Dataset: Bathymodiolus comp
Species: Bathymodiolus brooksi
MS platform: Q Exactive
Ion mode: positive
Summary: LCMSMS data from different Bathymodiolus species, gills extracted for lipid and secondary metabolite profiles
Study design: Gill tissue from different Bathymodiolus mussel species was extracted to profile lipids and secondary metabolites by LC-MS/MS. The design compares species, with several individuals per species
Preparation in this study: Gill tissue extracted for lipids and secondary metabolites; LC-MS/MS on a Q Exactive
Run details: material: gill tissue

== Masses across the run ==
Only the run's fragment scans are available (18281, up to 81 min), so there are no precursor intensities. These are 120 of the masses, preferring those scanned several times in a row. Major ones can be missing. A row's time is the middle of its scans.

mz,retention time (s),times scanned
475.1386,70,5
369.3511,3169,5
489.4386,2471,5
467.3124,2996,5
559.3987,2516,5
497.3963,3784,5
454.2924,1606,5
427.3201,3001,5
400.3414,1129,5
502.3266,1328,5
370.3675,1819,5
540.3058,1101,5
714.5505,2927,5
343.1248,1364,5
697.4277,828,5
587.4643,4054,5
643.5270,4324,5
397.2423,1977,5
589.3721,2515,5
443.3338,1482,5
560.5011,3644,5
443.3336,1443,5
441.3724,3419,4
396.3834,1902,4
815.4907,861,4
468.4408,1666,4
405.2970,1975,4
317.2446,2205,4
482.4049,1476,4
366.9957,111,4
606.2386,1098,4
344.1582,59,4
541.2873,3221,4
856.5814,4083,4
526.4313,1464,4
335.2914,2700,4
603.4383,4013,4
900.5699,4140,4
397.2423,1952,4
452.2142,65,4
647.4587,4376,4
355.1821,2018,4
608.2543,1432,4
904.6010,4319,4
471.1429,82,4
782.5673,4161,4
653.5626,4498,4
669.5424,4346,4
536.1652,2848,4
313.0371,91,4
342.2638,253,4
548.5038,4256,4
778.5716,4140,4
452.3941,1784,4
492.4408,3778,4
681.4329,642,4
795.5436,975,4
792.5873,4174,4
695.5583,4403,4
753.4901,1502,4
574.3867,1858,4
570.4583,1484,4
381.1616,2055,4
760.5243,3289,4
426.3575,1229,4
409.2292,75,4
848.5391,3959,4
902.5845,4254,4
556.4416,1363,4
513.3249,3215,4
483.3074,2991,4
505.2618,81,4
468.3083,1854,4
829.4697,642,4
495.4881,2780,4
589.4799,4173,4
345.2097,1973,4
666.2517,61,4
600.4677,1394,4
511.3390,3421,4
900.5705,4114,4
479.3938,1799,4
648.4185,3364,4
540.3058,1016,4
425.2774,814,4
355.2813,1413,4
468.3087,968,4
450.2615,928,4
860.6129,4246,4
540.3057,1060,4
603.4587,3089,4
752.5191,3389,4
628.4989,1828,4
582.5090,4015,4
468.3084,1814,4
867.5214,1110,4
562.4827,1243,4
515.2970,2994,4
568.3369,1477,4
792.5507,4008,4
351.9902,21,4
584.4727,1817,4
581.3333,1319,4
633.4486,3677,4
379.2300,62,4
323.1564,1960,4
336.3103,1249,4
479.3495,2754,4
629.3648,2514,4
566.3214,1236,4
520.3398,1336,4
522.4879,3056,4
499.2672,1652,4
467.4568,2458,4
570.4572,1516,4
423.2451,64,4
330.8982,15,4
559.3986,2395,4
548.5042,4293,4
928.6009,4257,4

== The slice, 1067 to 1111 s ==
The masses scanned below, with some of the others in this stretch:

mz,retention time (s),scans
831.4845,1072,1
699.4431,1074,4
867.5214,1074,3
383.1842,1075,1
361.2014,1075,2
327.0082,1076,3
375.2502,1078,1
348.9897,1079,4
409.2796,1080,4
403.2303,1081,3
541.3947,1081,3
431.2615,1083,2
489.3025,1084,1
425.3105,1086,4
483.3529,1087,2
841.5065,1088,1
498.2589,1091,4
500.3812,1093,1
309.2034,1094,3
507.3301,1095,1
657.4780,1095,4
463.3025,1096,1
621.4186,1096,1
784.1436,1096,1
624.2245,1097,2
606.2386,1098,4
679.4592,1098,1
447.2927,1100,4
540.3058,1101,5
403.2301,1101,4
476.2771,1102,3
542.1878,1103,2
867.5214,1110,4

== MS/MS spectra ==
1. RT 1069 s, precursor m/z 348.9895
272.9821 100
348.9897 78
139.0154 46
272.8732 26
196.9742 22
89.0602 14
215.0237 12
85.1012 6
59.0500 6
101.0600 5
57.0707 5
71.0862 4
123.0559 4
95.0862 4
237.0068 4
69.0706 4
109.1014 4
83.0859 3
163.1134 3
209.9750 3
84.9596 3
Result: Likely Tris(1-chloro-2-propyl)phosphate, CC(CCl)OP(=O)(OC(C)CCl)OC(C)CCl or a close isomer (C9H18Cl3O4P, [M+Na]+). Class: Organic phosphoric acids and derivatives.
Peak assignments: 348.9897: C9H18Cl3NaO4P+ (precursor); 85.1012: C6H13+; 71.0862: C5H11+; 59.0500: C3H7O+; 57.0707: C4H9+
Possible structures for C9H18Cl3O4P [M+Na]+ (probability): Tris(1-chloro-2-propyl)phosphate, CC(CCl)OP(=O)(OC(C)CCl)OC(C)CCl: 0.47; Tris(3-chloropropyl) phosphate, O=P(OCCCCl)(OCCCCl)OCCCCl: 0.09; Tris(2-chloropropyl) phosphate, CC(Cl)COP(=O)(OCC(C)Cl)OCC(C)Cl: 0.06; bis(1-chloropropan-2-yl) 2-chloropropyl phosphate, CC(Cl)COP(=O)(OC(C)CCl)OC(C)CCl: 0.05; something else: 0.33

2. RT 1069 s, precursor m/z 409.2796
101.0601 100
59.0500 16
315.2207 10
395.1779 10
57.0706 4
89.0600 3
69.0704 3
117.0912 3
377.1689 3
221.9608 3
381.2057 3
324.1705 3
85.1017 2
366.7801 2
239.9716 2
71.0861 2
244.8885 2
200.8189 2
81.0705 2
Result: C20H41O8+; most likely C20H40O8 as [M+H]+. No structure assigned.
Peak assignments: 101.0601: C5H9O2+; 59.0500: C3H7O+; 57.0706: C4H9+
Possible structures for C20H40O8 [M+H]+ (probability): CC(=O)OCC(C)OCC(C)OCC(C)OCC(C)OCC(C)OCC(C)O (in silico): 0.05; CC(=O)OC(C)COC(C)COC(C)COC(C)COC(C)COC(C)CO (in silico): 0.05; something else: 0.90

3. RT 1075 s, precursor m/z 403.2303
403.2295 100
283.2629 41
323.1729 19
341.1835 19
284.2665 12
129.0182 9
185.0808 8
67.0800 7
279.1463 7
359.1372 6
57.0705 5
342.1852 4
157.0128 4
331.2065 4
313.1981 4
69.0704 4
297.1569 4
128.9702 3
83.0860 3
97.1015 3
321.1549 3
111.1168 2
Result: By mass alone: 97.1015 C7H13+, 83.0860 C6H11+, 69.0704 C5H9+, 57.0705 C4H9+.

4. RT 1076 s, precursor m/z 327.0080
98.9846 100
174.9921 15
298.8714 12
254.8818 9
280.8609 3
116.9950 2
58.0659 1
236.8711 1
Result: Tentative composition C9H19Cl3O4P+.

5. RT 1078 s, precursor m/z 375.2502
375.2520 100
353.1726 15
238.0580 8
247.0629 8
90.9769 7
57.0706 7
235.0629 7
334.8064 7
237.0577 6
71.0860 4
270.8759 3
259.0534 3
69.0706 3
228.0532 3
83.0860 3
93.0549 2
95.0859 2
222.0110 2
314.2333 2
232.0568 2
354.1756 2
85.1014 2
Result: By mass alone: 95.0859 C7H11+, 93.0549 C3H9O3+, 85.1014 C6H13+, 83.0860 C6H11+, 71.0860 C5H11+, 69.0706 C5H9+.

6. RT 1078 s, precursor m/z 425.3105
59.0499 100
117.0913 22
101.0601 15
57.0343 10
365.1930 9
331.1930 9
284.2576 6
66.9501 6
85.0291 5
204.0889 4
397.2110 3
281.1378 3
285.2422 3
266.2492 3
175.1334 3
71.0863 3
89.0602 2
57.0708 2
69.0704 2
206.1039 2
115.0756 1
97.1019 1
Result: Tentatively PPG (7), CC(O)COC(C)COC(C)COC(C)COC(C)COC(C)COC(C)CO (C21H44O8, [M+H]+).
Peak assignments: 117.0913: C6H13O2+; 101.0601: C5H9O2+; 85.0291: C4H5O2+; 59.0499: C3H7O+; 57.0343: C3H5O+
Possible structures for C21H44O8 [M+H]+ (probability): PPG (7), CC(O)COC(C)COC(C)COC(C)COC(C)COC(C)COC(C)CO: 0.70; something else: 0.30

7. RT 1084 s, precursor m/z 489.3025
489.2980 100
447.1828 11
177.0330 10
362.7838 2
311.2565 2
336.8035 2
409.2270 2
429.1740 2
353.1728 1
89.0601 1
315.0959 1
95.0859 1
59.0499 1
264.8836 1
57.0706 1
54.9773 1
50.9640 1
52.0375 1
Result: By mass alone: 95.0859 C7H11+, 89.0601 C4H9O2+.

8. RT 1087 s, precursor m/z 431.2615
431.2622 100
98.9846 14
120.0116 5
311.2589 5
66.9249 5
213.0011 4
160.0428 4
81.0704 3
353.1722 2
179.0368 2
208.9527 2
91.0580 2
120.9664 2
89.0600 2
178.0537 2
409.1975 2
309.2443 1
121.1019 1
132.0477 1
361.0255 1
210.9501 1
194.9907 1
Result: Tentative composition C20H40NaO8+. This ion alone may not settle the call.

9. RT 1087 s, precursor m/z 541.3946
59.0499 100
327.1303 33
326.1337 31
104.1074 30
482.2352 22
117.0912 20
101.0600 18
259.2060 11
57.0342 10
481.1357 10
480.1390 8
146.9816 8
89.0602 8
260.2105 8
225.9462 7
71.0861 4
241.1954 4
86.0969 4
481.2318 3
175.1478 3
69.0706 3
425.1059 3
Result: Tentatively PPG (9), CC(O)COC(C)COC(C)COC(C)COC(C)COC(C)COC(C)COC(C)COC(C)CO (C27H56O10, [M+H]+). Class: Organooxygen compounds.
Peak assignments: 259.2060: C18H27O+; 117.0912: C6H13O2+; 101.0600: C5H9O2+; 89.0602: C4H9O2+; 71.0861: C5H11+; 59.0499: C3H7O+; 57.0342: C3H5O+
Possible structures for C27H56O10 [M+H]+ (probability): PPG (9), CC(O)COC(C)COC(C)COC(C)COC(C)COC(C)COC(C)COC(C)COC(C)CO: 0.69; something else: 0.31

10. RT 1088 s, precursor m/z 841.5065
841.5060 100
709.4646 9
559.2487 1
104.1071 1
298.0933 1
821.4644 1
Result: Tentative composition C46H74NaO12+.

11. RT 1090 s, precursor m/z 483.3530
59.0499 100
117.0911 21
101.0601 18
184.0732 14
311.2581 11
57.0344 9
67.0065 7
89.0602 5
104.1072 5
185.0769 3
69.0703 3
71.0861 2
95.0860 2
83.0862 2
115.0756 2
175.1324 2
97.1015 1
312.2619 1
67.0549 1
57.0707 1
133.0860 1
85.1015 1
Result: Tentatively PPG (8), CC(O)COC(C)COC(C)COC(C)COC(C)COC(C)COC(C)COC(C)CO (C24H50O9, [M+H]+).
Peak assignments: 117.0911: C6H13O2+; 101.0601: C5H9O2+; 89.0602: C4H9O2+; 59.0499: C3H7O+; 57.0344: C3H5O+
Possible structures for C24H50O9 [M+H]+ (probability): PPG (8), CC(O)COC(C)COC(C)COC(C)COC(C)COC(C)COC(C)COC(C)CO: 0.56; something else: 0.44

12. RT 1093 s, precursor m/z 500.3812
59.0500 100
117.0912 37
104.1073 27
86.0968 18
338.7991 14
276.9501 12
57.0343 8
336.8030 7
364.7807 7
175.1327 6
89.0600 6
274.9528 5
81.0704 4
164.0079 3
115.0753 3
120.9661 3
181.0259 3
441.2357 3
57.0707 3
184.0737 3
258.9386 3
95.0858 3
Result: Composition C24H54NO9+; not identified further.
Peak assignments: 175.1327: C9H19O3+; 117.0912: C6H13O2+; 89.0600: C4H9O2+; 59.0500: C3H7O+; 57.0343: C3H5O+

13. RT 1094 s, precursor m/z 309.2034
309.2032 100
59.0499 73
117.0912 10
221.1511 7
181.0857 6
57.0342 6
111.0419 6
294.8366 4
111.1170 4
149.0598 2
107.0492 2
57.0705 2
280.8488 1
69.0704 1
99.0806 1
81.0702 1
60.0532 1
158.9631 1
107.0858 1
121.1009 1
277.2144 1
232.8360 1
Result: Tentatively 2,2,4-Trimethyl-1,3-pentadienol diisobutyrate, CC(C)C(=O)OCC(C)(C)C(OC(=O)C(C)C)C(C)C (C16H30O4, [M+Na]+).
Peak assignments: 309.2032: C16H30NaO4+ (precursor); 221.1511: C12H22NaO2+ (C4H8O2 lost); 117.0912: C6H13O2+; 111.1170: C8H15+; 111.0419: C4H8NaO2+; 59.0499: C3H7O+; 57.0342: C3H5O+
Possible structures for C16H30O4 [M+Na]+ (probability): 2,2,4-Trimethyl-1,3-pentadienol diisobutyrate, CC(C)C(=O)OCC(C)(C)C(OC(=O)C(C)C)C(C)C: 0.52; something else: 0.48

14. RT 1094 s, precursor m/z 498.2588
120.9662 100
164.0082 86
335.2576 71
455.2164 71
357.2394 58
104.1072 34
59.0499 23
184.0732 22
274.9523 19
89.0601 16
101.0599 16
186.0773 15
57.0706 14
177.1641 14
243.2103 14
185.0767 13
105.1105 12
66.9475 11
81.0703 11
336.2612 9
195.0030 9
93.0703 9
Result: Composition C23H42NNaO7P+; not identified further. Class: Glycerophospholipids.
Peak assignments: 335.2576: C19H36NaO3+; 195.0030: C3H9NaO6P+; 186.0773: C8H12NO4+; 177.1641: C13H21+; 164.0082: C2H8NNaO4P+; 104.1072: C5H14NO+; 101.0599: C5H9O2+; 93.0703: C7H9+; 89.0601: C4H9O2+; 81.0703: C6H9+; 59.0499: C3H7O+; 57.0706: C4H9+

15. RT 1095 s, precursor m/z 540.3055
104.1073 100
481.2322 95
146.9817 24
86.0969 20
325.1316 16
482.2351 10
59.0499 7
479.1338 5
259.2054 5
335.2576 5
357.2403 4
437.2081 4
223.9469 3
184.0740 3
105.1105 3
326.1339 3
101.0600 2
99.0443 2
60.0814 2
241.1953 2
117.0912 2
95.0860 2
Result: C26H48NNaO7P+; most likely C26H48NO7P as [M+Na]+. No structure assigned. Class: Glycerophospholipids.
Peak assignments: 335.2576: C19H36NaO3+; 259.2054: C18H27O+; 146.9817: C2H5NaO4P+; 104.1073: C5H14NO+; 86.0969: C5H12N+; 59.0499: C3H7O+

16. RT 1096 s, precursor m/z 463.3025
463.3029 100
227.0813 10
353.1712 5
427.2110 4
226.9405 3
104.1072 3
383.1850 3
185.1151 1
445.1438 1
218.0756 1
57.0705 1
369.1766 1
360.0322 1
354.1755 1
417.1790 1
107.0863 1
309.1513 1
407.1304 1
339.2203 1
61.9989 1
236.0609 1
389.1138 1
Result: Tentative composition C25H44NaO6+. This ion alone may not settle the call.

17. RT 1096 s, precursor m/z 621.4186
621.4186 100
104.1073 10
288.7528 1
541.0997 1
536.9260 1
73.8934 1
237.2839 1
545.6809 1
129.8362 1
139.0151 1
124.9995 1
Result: Composition C30H62NaO11+; not identified further. This ion alone may not settle the call.

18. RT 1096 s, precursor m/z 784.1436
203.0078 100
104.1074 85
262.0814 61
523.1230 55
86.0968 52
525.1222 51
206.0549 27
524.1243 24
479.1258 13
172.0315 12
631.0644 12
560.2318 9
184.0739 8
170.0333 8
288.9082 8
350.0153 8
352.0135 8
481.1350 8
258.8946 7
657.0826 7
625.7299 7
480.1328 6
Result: By mass alone: 104.1074 C5H14NO+, 86.0968 C5H12N+.

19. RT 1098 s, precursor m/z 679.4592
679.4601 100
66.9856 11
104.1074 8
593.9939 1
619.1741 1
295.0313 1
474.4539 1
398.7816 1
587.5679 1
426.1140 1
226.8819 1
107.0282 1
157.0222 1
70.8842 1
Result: Tentative composition C33H68NaO12+. This ion alone may not settle the call.

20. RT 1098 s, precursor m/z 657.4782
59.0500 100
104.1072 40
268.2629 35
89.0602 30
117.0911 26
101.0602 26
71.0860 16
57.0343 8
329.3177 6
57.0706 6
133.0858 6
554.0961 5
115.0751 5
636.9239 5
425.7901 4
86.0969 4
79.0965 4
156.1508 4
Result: Likely PPG (11), CC(O)COC(C)COC(C)COC(C)COC(C)COC(C)COC(C)COC(C)COC(C)COC(C)COC(C)CO or a close isomer (C33H68O12, [M+H]+).
Peak assignments: 133.0858: C6H13O3+; 117.0911: C6H13O2+; 115.0751: C6H11O2+; 101.0602: C5H9O2+; 89.0602: C4H9O2+; 71.0860: C5H11+; 59.0500: C3H7O+; 57.0706: C4H9+; 57.0343: C3H5O+
Possible structures for C33H68O12 [M+H]+ (probability): PPG (11), CC(O)COC(C)COC(C)COC(C)COC(C)COC(C)COC(C)COC(C)COC(C)COC(C)COC(C)CO: 0.46; something else: 0.54

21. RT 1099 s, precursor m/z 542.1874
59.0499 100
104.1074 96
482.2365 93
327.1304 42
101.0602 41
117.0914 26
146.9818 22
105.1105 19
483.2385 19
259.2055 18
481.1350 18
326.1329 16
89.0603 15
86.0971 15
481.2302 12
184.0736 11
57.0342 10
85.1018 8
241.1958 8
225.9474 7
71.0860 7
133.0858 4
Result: By mass alone: 117.0914 C6H13O2+, 104.1074 C5H14NO+, 101.0602 C5H9O2+, 89.0603 C4H9O2+, 86.0971 C5H12N+, 85.1018 C6H13+, 71.0860 C5H11+, 57.0342 C3H5O+.

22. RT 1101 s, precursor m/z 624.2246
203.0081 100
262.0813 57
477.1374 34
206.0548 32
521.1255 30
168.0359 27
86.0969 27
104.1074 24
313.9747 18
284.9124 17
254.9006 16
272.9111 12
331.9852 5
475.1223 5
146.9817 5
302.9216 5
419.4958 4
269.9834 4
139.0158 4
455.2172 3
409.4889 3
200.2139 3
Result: By mass alone: 104.1074 C5H14NO+, 86.0969 C5H12N+.

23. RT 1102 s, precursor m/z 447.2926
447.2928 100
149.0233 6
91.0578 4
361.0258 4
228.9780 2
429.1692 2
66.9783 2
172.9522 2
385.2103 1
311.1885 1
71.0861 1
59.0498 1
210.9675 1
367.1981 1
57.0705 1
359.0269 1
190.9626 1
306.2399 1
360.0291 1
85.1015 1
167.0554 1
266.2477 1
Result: Composition C21H44NaO8+; not identified further. This ion alone may not settle the call.

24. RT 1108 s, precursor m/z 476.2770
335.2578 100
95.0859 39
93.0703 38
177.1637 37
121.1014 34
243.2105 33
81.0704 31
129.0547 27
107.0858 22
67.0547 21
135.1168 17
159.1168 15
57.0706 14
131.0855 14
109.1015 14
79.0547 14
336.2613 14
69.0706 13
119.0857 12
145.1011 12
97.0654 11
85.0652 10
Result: [M+H]+ of LPE 18:3, C23H42NO7P (rule-based lipid annotation). The chain is known only by its carbons and double bonds.
Peak assignments: 243.2105: C18H27+; 177.1637: C13H21+; 159.1168: C12H15+; 145.1011: C11H13+; 135.1168: C10H15+; 131.0855: C10H11+; 129.0547: C6H9O3+; 121.1014: C9H13+; 119.0857: C9H11+; 109.1015: C8H13+; 107.0858: C8H11+; 97.0654: C6H9O+; 95.0859: C7H11+; 93.0703: C7H9+; 85.0652: C5H9O+; 81.0704: C6H9+; 79.0547: C6H7+; 69.0706: C5H9+; 67.0547: C5H7+; 57.0706: C4H9+

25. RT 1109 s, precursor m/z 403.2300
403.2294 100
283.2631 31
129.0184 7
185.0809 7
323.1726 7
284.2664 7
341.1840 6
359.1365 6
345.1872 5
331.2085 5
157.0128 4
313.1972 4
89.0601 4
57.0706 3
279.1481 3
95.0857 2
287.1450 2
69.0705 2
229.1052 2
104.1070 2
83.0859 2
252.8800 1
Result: By mass alone: 129.0184 C5H5O4+, 104.1070 C5H14NO+, 95.0857 C7H11+, 89.0601 C4H9O2+, 83.0859 C6H11+, 69.0705 C5H9+.

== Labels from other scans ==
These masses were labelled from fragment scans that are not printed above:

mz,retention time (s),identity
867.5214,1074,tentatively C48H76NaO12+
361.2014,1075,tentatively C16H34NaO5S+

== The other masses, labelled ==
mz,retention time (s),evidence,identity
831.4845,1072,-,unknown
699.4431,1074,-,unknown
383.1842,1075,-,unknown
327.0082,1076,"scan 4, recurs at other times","tentatively C9H19Cl3O4P+ (perhaps background, or a peak's tail)"
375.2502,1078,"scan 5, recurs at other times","unknown (perhaps background, or a peak's tail)"
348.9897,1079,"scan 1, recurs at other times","likely Tris(1-chloro-2-propyl)phosphate or an isomer, C9H18Cl3O4P [M+Na]+, usually a lab contaminant (perhaps background, or a peak's tail)"
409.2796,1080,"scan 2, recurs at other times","probably C20H40O8 [M+H]+ (perhaps background, or a peak's tail)"
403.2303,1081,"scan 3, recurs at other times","unknown (perhaps background, or a peak's tail)"
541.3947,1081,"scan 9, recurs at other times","tentatively PPG (9), C27H56O10 [M+H]+, usually a lab contaminant (perhaps background, or a peak's tail)"
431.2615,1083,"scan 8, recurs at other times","tentatively C20H40NaO8+ (perhaps background, or a peak's tail)"
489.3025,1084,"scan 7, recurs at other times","unknown (perhaps background, or a peak's tail)"
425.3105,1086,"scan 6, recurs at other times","tentatively PPG (7), C21H44O8 [M+H]+, usually a lab contaminant (perhaps background, or a peak's tail)"
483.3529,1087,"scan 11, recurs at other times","tentatively PPG (8), C24H50O9 [M+H]+, usually a lab contaminant (perhaps background, or a peak's tail)"
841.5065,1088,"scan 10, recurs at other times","tentatively C46H74NaO12+ (perhaps background, or a peak's tail)"
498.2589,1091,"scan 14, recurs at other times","C23H42NNaO7P+ (perhaps background, or a peak's tail)"
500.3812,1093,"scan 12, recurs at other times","C24H54NO9+ (perhaps background, or a peak's tail)"
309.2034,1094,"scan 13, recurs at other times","tentatively 2,2,4-Trimethyl-1,3-pentadienol diisobutyrate, C16H30O4 [M+Na]+, usually a lab contaminant (perhaps background, or a peak's tail)"
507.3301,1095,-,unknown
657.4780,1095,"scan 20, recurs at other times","likely PPG (11) or an isomer, C33H68O12 [M+H]+, usually a lab contaminant (perhaps background, or a peak's tail)"
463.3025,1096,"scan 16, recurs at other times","tentatively C25H44NaO6+ (perhaps background, or a peak's tail)"
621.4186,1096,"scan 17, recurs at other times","probably C30H62NaO11+ (perhaps background, or a peak's tail)"
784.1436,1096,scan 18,unknown
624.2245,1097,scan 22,unknown
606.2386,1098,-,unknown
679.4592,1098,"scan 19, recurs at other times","tentatively C33H68NaO12+ (perhaps background, or a peak's tail)"
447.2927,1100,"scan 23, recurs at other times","probably C21H44NaO8+ (perhaps background, or a peak's tail)"
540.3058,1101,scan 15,probably C26H48NO7P [M+Na]+
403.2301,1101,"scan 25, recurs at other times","unknown (perhaps background, or a peak's tail)"
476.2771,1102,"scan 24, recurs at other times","LPE 18:3, C23H42NO7P [M+H]+ (perhaps background, or a peak's tail)"
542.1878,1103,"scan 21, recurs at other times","unknown (perhaps background, or a peak's tail)"
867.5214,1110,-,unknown